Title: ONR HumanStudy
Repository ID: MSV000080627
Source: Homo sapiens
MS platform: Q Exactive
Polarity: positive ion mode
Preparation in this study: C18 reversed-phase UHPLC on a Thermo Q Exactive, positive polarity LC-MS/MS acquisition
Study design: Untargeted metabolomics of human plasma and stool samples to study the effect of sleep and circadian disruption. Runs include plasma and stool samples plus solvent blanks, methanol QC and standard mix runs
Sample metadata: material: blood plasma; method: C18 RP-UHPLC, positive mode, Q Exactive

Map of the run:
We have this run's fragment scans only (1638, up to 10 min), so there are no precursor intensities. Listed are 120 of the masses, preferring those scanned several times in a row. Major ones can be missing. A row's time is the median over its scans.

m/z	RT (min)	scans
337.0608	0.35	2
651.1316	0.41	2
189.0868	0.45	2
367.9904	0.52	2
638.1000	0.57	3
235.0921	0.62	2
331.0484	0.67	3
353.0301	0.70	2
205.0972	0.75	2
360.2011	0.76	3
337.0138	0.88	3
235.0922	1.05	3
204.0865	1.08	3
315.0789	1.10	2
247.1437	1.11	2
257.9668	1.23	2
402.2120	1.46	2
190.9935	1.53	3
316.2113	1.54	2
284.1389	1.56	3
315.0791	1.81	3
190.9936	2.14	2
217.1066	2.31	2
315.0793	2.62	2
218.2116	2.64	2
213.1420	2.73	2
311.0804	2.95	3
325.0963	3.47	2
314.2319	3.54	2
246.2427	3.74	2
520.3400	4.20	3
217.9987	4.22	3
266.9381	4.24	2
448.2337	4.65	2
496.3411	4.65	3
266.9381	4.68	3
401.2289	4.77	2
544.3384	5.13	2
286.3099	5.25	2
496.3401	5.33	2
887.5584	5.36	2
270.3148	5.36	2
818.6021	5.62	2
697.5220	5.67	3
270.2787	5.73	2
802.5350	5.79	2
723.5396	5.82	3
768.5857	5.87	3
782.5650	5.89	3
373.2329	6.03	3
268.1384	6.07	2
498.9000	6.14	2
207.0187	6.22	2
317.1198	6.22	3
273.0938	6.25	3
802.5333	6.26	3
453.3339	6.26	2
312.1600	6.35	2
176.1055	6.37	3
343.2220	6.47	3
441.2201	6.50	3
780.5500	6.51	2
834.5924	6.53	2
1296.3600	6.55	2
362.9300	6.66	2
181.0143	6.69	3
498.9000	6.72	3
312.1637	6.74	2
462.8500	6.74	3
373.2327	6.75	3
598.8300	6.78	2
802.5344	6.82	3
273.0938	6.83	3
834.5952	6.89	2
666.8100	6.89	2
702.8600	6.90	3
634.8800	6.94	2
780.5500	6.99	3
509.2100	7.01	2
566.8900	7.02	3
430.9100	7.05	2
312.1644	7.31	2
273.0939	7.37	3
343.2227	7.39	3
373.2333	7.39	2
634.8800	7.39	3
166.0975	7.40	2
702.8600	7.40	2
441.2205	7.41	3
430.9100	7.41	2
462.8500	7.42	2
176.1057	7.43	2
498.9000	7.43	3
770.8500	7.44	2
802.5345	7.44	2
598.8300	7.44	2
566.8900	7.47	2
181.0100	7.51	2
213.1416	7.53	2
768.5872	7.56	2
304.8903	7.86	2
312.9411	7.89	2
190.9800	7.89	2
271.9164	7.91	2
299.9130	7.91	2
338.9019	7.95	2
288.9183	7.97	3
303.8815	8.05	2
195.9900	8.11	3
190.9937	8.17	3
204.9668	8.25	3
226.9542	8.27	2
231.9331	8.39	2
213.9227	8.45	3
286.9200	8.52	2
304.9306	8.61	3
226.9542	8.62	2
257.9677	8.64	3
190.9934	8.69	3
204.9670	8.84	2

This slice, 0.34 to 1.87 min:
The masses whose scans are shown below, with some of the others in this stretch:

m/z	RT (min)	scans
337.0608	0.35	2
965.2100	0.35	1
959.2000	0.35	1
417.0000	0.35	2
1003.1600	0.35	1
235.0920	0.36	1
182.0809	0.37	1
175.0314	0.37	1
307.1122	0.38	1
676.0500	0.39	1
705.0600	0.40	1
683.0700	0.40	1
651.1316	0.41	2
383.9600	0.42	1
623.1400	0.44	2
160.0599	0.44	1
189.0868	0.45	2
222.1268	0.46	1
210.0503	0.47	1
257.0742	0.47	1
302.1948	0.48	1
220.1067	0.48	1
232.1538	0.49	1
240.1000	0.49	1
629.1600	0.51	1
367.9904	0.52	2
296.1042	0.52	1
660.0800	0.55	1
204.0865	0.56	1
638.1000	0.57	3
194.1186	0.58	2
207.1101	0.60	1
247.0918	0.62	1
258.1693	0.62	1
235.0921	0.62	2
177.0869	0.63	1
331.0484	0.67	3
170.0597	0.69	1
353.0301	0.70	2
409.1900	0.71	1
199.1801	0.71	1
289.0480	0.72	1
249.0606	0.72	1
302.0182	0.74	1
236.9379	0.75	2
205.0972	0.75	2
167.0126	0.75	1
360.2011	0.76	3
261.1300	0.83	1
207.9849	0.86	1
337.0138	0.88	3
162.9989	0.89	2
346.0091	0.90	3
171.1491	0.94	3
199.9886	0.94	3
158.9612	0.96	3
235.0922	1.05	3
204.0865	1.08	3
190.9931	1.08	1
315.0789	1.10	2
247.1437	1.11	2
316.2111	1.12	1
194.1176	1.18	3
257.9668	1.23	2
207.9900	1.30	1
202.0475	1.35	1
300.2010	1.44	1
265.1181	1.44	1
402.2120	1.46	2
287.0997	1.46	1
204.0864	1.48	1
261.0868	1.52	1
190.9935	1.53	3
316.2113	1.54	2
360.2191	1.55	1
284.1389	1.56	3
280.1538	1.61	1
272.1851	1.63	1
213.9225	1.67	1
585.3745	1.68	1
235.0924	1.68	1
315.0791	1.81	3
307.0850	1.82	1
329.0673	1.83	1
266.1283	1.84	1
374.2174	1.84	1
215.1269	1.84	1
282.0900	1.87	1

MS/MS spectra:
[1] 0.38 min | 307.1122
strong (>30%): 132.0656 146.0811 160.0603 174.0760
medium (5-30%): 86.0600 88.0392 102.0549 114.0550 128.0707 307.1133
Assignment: C11H19N2O8+; most likely C11H18N2O8 as [M+H]+. No structure assigned. (p = 0.79).
Assigned peaks:
- 86.0600 C4H8NO+
- 88.0392 C3H6NO2+
- 102.0549 C4H8NO2+
- 114.0550 C5H8NO2+
- 128.0707 C6H10NO2+
- 132.0656 C5H10NO3+
- 146.0811 C6H12NO3+
- 160.0603 C6H10NO4+
- 174.0760 C7H12NO4+
- 307.1133 C11H19N2O8+ precursor

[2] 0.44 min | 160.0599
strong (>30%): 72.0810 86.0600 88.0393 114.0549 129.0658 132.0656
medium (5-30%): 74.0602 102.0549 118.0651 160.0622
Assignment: Ion formula probably C6H10NO4+. (p = 0.65).
Assigned peaks:
- 72.0810 C4H10N+ (loss of C2O4)
- 74.0602 C3H8NO+ (loss of C3H2O3)
- 86.0600 C4H8NO+ (loss of C2H2O3)
- 88.0393 C3H6NO2+ (loss of C3H4O2)
- 102.0549 C4H8NO2+ (loss of C2H2O2)
- 114.0549 C5H8NO2+ (loss of CH2O2)
- 132.0656 C5H10NO3+ (loss of CO)
- 160.0622 C6H10NO4+ precursor
Chance of each structure for C6H11NO5 [M+H-H2O]+:
- N-(2-hydroxyethyl)iminodiacetic acid, O=C(O)CN(CCO)CC(=O)O: 0.15
- other: 0.85

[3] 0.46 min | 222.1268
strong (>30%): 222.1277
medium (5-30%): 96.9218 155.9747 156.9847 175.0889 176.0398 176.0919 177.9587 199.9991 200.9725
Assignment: Unassigned.

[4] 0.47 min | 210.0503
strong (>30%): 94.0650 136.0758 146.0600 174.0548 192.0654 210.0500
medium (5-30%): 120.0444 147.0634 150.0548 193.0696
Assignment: Unknown.

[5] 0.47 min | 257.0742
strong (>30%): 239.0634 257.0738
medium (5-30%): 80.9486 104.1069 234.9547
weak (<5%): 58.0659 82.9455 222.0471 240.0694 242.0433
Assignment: Mass differences fit H2O to 239.0634. Low-mass fragments fit 58.0659 C3H8N+. Formula candidates: C8H14N2NaO6+, score 0.47.

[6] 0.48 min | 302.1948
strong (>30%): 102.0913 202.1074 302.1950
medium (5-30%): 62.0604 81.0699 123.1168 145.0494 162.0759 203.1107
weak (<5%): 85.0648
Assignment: Tentatively CC1(C)CC(O)CC(C)(C)N1CCOC(=O)CCC(=O)O (C15H27NO5, [M+H]+). (p = 0.58).
Assigned peaks:
- 62.0604 C2H8NO+
- 81.0699 C6H9+
- 85.0648 C5H9O+
- 102.0913 C5H12NO+
- 123.1168 C9H15+
- 145.0494 C6H9O4+
- 162.0759 C6H12NO4+
- 202.1074 C9H16NO4+
- 302.1950 C15H28NO5+ precursor
Chance of each structure for C15H27NO5 [M+H]+:
- CC1(C)CC(O)CC(C)(C)N1CCOC(=O)CCC(=O)O: 0.58
- CC1(C)CC(OC(=O)CCC(=O)O)CC(C)(C)N1CCO: 0.05
- other: 0.37

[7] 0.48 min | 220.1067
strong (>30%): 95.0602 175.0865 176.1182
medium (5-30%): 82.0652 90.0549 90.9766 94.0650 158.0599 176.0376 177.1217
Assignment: C11H14N3O2+; most likely C11H13N3O2 as [M+H]+. No structure assigned. (p = 0.75).
Assigned peaks:
- 82.0652 C5H8N+
- 90.0549 C3H8NO2+
- 94.0650 C6H8N+
- 95.0602 C5H7N2+
- 158.0599 C10H8NO+ (loss of CH6N2O)
- 175.0865 C10H11N2O+ (loss of CH3NO)
- 176.1182 C10H14N3+ (loss of CO2)

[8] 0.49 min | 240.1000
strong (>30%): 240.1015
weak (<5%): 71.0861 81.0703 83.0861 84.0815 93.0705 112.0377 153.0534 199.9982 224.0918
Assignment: Ion formula probably C8H19NO5P+. This ion alone may not settle the call. (p = 0.59).
Assigned peaks:
- 71.0861 C5H11+
- 81.0703 C6H9+
- 83.0861 C6H11+
- 84.0815 C5H10N+
- 93.0705 C7H9+
- 240.1015 C8H19NO5P+ precursor

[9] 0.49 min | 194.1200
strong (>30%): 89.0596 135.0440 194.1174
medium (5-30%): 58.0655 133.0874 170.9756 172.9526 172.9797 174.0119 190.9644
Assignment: C11H16NO2+; most likely C11H15NO2 as [M+H]+. No structure assigned. (p = 0.84).
Assigned peaks:
- 58.0655 C3H8N+
- 135.0440 C8H7O2+ (loss of C3H9N)
- 194.1174 C11H16NO2+ precursor

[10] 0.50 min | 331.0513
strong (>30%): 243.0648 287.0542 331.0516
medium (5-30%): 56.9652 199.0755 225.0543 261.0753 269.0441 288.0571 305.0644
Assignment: Reads as calcium adduct ion (CaC15H15O6+). (p = 0.77)

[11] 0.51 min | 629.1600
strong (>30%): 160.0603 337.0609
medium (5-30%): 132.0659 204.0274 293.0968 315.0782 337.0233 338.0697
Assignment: Low-mass fragments fit 132.0659 C5H10NO3+. Formula candidates: C29H29N2O14+, score 0.09.

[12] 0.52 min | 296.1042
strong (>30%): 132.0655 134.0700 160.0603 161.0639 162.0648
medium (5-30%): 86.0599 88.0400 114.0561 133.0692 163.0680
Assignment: Low-mass fragments fit 132.0655 C5H10NO3+, 114.0561 C5H8NO2+, 88.0400 C3H6NO2+, 86.0599 C4H8NO+.

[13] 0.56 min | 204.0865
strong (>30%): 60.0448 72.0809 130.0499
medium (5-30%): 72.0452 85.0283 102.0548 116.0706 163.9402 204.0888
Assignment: C8H14NO5+; most likely C8H13NO5 as [M+H]+. No structure assigned. (p = 0.79).
Assigned peaks:
- 60.0448 C2H6NO+
- 72.0452 C3H6NO+
- 72.0809 C4H10N+
- 85.0283 C4H5O2+
- 102.0548 C4H8NO2+
- 116.0706 C5H10NO2+ (loss of C3H4O3)
- 130.0499 C5H8NO3+ (loss of C3H6O2)
- 204.0888 C8H14NO5+ precursor

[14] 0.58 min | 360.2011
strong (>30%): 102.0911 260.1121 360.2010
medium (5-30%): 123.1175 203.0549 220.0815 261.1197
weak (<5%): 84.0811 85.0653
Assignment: Ion formula probably C17H30NO7+. This scan alone may not settle the call. (p = 0.69).
Assigned peaks:
- 84.0811 C5H10N+
- 85.0653 C5H9O+
- 102.0911 C5H12NO+
- 123.1175 C9H15+
- 203.0549 C8H11O6+
- 220.0815 C8H14NO6+
- 260.1121 C11H18NO6+
- 360.2010 C17H30NO7+ precursor

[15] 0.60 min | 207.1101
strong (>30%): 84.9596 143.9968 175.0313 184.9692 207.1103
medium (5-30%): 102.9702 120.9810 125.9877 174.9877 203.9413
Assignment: Ion formula probably C9H16N2NaO2+. This ion alone may not settle the call. Much of the strong signal is not assigned to this ion.

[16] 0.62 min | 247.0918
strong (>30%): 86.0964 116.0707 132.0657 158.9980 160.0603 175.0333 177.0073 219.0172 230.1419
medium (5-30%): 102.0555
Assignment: Composition C9H15N2O6+; not identified further. (p = 0.96). Likely class: Carboxylic acids and derivatives.
Assigned peaks:
- 86.0964 C5H12N+
- 102.0555 C4H8NO2+
- 116.0707 C5H10NO2+
- 132.0657 C5H10NO3+
- 160.0603 C6H10NO4+ (loss of C3H5NO2)
Chance of each structure:
- O=C(O)CN(CO)CCN(CC(=O)O)CC(=O)O as [M+H-H2O]+: 0.29
- NC(CC(=O)O)C(=O)N1CC(O)CC1C(=O)O as [M+H]+: 0.05
- other: 0.66

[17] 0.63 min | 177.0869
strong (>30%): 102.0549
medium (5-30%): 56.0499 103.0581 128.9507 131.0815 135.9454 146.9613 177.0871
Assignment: Tentatively Ethylenediaminediacetic acid, O=C(O)CNCCNCC(=O)O (C6H12N2O4, [M+H]+). (p = 0.65). Likely class: Carboxylic acids and derivatives. This scan alone may not settle the call.
Assigned peaks:
- 56.0499 C3H6N+
- 102.0549 C4H8NO2+ (loss of C2H5NO2)
- 131.0815 C5H11N2O2+ (loss of CH2O2)
- 177.0871 C6H13N2O4+ precursor
Chance of each structure for C6H12N2O4 [M+H]+:
- Ethylenediaminediacetic acid, O=C(O)CNCCNCC(=O)O: 0.65
- 2-amino-4-(2-aminoacetyl)oxybutanoic acid, NCC(=O)OCCC(N)C(=O)O: 0.04
- other: 0.31

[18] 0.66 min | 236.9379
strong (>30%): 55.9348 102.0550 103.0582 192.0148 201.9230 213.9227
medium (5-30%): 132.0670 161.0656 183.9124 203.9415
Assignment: Likely inorganic or metal-containing ion. This scan alone may not settle the call. (p = 0.77)

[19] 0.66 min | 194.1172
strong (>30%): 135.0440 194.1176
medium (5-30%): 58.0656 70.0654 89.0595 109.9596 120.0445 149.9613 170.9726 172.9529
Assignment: Ion formula probably C11H16NO2+.

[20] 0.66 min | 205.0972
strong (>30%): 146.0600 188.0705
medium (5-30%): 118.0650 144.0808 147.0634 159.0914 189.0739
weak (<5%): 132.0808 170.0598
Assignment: Level 2: Tryptophan | C11H12N2O2 | [M+H]+ | NC(Cc1c[nH]c2ccccc12)C(=O)O The spectrum does not separate it from O=C(O)CNCc1c[nH]c2ccccc12. Belongs to Organoheterocyclic compounds / Indoles and derivatives.
Assigned peaks:
- 118.0650 C8H8N+ (loss of C3H5NO2)
- 132.0808 C9H10N+ (loss of C2H3NO2)
- 144.0808 C10H10N+ (loss of CH3NO2)
- 146.0600 C9H8NO+ (loss of C2H5NO)
- 159.0914 C10H11N2+ (loss of CH2O2)
- 170.0598 C11H8NO+ (loss of H2O + NH3)
- 188.0705 C11H10NO2+ (loss of NH3)

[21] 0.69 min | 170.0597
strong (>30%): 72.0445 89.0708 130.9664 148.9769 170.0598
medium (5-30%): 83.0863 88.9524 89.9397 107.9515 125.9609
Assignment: Ion formula probably C11H8NO+. This ion alone may not settle the call. Much of the strong signal is not assigned to this ion.

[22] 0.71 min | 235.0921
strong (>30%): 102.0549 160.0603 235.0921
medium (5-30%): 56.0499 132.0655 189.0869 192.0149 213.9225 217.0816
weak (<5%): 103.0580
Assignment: Likely Ethylenediaminetriacetic acid, O=C(O)CNCCN(CC(=O)O)CC(=O)O (C8H14N2O6, [M+H]+). (p = 0.70). Likely class: Carboxylic acids and derivatives.
Assigned peaks:
- 56.0499 C3H6N+
- 102.0549 C4H8NO2+ (piece *CCNCC(=O)O)
- 132.0655 C5H10NO3+
- 160.0603 C6H10NO4+ (piece *CCN(CC(=O)O)CC(=O)O)
- 189.0869 C7H13N2O4+ (loss of CH2O2)
- 217.0816 C8H13N2O5+ (loss of H2O)
- 235.0921 C8H15N2O6+ precursor
Chance of each structure for C8H14N2O6 [M+H]+:
- Ethylenediaminetriacetic acid, O=C(O)CNCCN(CC(=O)O)CC(=O)O: 0.70
- other: 0.30

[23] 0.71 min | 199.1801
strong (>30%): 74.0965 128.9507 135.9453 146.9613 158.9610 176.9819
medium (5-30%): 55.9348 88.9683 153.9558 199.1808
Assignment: C11H23N2O+; most likely C11H22N2O as [M+H]+. No structure assigned. Much of the strong signal is not assigned to this ion.

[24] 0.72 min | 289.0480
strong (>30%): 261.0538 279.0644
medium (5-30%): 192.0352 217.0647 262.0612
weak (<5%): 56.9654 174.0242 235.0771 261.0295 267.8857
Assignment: Ion formula probably C18H9O4+. (p = 0.58).
Assigned peaks:
- 217.0647 C16H9O+ (loss of C2O3)
- 261.0538 C17H9O3+ (loss of CO)

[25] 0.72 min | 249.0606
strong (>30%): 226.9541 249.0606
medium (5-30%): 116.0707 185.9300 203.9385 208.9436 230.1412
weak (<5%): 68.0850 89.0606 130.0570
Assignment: Elutes with scan 20, and together they fit one molecule, C11H12N2O2, as [M+H]+ there and [M+2Na-H]+ here. From this scan alone: Low-mass fragments fit 89.0606 C4H9O2+.

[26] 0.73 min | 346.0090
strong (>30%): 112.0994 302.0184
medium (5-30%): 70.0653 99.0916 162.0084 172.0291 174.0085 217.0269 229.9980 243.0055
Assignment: Mass differences fit CO2 to 302.0184. Low-mass fragments fit 99.0916 C5H11N2+, 70.0653 C4H8N+. Commonly read as 70.0653 (proline immonium), though other structures fit.

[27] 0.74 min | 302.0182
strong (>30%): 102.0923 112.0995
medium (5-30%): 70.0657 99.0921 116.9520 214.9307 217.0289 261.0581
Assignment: Low-mass fragments fit 99.0921 C5H11N2+, 70.0657 C4H8N+. Formula candidates: C11H13ClN3OS2+, score 0.45.

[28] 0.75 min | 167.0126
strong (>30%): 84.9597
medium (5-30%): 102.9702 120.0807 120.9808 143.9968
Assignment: Likely inorganic or metal-containing ion. (p = 0.80)

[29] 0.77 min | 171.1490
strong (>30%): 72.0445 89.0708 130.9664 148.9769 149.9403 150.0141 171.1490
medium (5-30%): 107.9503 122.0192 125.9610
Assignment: Ion formula probably C9H19N2O+. This scan alone may not settle the call. Much of the strong signal is not assigned to this ion.

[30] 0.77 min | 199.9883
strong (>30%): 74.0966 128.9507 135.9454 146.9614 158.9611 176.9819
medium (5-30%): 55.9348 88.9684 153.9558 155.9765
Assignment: Likely inorganic or metal-containing ion. (p = 0.80)

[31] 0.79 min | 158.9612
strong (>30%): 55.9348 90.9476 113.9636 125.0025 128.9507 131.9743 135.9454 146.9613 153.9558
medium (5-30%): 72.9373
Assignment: Likely inorganic or metal-containing ion. (p = 0.80)

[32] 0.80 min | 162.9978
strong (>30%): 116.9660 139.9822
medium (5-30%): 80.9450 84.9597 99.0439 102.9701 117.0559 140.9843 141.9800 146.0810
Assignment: Likely inorganic or metal-containing ion. This scan alone may not settle the call. (p = 0.78)

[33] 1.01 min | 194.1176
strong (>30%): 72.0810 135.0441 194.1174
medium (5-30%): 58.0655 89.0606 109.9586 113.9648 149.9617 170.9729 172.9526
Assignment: C11H16NO2+; most likely C11H15NO2 as [M+H]+. No structure assigned. (p = 0.94).
Assigned peaks:
- 58.0655 C3H8N+
- 72.0810 C4H10N+
- 135.0441 C8H7O2+ (loss of C3H9N)
- 194.1174 C11H16NO2+ precursor

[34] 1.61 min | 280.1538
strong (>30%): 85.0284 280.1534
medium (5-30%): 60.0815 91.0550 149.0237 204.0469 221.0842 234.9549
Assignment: Composition C15H22NO4+; not identified further. (p = 1.00).
Assigned peaks:
- 60.0815 C3H10N+
- 85.0284 C4H5O2+
- 91.0550 C7H7+
- 149.0237 C8H5O3+
- 280.1534 C15H22NO4+ precursor

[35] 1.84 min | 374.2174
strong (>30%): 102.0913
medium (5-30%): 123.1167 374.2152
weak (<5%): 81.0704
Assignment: Formula candidates: C18H32NO7+, score 0.62. If C18H32NO7+: assigned ions: 123.1167 C9H15+, 81.0704 C6H9+.

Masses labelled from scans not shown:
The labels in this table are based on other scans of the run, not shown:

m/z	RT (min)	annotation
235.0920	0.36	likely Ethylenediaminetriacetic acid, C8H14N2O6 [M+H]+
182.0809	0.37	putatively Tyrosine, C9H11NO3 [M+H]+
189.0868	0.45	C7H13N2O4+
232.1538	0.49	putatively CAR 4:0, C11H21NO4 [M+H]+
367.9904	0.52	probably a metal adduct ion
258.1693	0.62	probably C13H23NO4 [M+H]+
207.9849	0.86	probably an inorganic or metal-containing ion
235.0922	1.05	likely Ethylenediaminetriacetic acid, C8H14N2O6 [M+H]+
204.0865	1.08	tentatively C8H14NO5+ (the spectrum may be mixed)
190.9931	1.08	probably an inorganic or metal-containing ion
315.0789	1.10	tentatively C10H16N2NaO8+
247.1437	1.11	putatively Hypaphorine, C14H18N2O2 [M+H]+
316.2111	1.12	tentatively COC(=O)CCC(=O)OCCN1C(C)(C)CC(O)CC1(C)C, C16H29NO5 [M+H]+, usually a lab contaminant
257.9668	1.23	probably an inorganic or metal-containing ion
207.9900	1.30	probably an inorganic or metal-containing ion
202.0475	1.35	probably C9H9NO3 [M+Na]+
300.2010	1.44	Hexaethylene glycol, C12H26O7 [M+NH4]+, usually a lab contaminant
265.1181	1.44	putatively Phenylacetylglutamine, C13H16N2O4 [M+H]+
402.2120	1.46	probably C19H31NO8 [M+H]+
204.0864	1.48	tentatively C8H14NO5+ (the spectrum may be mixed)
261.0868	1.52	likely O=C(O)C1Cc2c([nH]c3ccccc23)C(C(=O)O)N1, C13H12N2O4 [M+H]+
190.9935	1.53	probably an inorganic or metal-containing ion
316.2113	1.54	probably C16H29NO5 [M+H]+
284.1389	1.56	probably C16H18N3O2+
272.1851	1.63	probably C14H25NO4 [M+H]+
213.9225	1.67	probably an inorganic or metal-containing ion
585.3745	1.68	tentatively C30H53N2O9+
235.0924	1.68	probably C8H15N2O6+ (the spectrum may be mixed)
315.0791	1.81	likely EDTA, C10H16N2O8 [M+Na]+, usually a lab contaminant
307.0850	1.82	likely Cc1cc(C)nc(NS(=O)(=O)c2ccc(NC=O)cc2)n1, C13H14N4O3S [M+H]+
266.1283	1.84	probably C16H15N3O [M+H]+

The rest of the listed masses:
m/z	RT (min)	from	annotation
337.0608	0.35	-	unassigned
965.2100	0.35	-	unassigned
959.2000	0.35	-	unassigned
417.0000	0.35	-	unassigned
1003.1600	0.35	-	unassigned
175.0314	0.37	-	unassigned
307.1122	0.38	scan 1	probably C11H18N2O8 [M+H]+
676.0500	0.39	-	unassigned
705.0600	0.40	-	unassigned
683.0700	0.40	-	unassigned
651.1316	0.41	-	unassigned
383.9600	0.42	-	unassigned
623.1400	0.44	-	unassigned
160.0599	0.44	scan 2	tentatively C6H10NO4+
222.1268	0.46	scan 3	unassigned
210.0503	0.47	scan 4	unassigned
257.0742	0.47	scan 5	unassigned
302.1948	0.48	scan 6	tentatively CC1(C)CC(O)CC(C)(C)N1CCOC(=O)CCC(=O)O, C15H27NO5 [M+H]+, usually a lab contaminant
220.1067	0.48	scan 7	probably C11H13N3O2 [M+H]+
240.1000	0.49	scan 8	tentatively C8H19NO5P+
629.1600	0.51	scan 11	unassigned
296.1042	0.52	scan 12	unassigned
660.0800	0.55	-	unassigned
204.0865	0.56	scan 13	probably C8H13NO5 [M+H]+
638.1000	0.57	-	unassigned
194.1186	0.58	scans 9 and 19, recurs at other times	probably C11H15NO2 [M+H]+ (perhaps background, or a peak's tail)
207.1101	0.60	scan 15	tentatively C9H16N2NaO2+ (the spectrum may be mixed)
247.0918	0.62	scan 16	C9H15N2O6+
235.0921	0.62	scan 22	likely Ethylenediaminetriacetic acid, C8H14N2O6 [M+H]+
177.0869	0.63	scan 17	tentatively Ethylenediaminediacetic acid, C6H12N2O4 [M+H]+
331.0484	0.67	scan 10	probably a calcium adduct ion
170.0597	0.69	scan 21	tentatively C11H8NO+ (the spectrum may be mixed)
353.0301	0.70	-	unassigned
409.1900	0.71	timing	probably [2M+H]+ of the molecule that gives 205.0972 (putatively Tryptophan or an isomer)
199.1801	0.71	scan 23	probably C11H22N2O [M+H]+ (the spectrum may be mixed)
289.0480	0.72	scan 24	tentatively C18H9O4+
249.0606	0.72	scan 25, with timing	probably [M+2Na-H]+ of the molecule that gives 205.0972 (putatively Tryptophan or an isomer)
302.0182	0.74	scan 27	unassigned
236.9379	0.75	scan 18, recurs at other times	probably an inorganic or metal-containing ion (perhaps background, or a peak's tail)
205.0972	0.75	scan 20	putatively Tryptophan or an isomer, C11H12N2O2 [M+H]+
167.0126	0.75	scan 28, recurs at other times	probably an inorganic or metal-containing ion (perhaps background, or a peak's tail)
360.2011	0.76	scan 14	tentatively C17H30NO7+
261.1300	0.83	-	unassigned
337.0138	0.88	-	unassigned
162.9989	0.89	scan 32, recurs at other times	probably an inorganic or metal-containing ion (perhaps background, or a peak's tail)
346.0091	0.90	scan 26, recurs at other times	unassigned (perhaps background, or a peak's tail)
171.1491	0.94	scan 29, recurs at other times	tentatively C9H19N2O+ (the spectrum may be mixed) (perhaps background, or a peak's tail)
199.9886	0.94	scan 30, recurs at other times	probably an inorganic or metal-containing ion (perhaps background, or a peak's tail)
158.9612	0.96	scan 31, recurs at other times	probably an inorganic or metal-containing ion (perhaps background, or a peak's tail)
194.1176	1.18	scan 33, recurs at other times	probably C11H15NO2 [M+H]+ (perhaps background, or a peak's tail)
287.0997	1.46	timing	probably [M+Na]+ of the molecule that gives 265.1181 (putatively Phenylacetylglutamine)
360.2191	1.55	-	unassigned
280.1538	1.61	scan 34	C15H22NO4+
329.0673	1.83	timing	probably [M+Na]+ of the molecule that gives 307.0850 (likely Cc1cc(C)nc(NS(=O)(=O)c2ccc(NC=O)cc2)n1)
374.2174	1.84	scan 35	unassigned
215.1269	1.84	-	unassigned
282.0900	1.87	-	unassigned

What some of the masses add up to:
- At 0.75 min, 3 masses probably come from one molecule, putatively Tryptophan or an isomer (C11H12N2O2): 205.0972 [M+H]+, 249.0606 [M+2Na-H]+ and 409.1900 [2M+H]+.
- At 1.44 min, 2 masses probably come from one molecule, putatively Phenylacetylglutamine (C13H16N2O4): 265.1181 [M+H]+ and 287.0997 [M+Na]+.
- At 1.82 min, 2 masses probably come from one molecule, likely Cc1cc(C)nc(NS(=O)(=O)c2ccc(NC=O)cc2)n1 (C13H14N4O3S): 307.0850 [M+H]+ and 329.0673 [M+Na]+.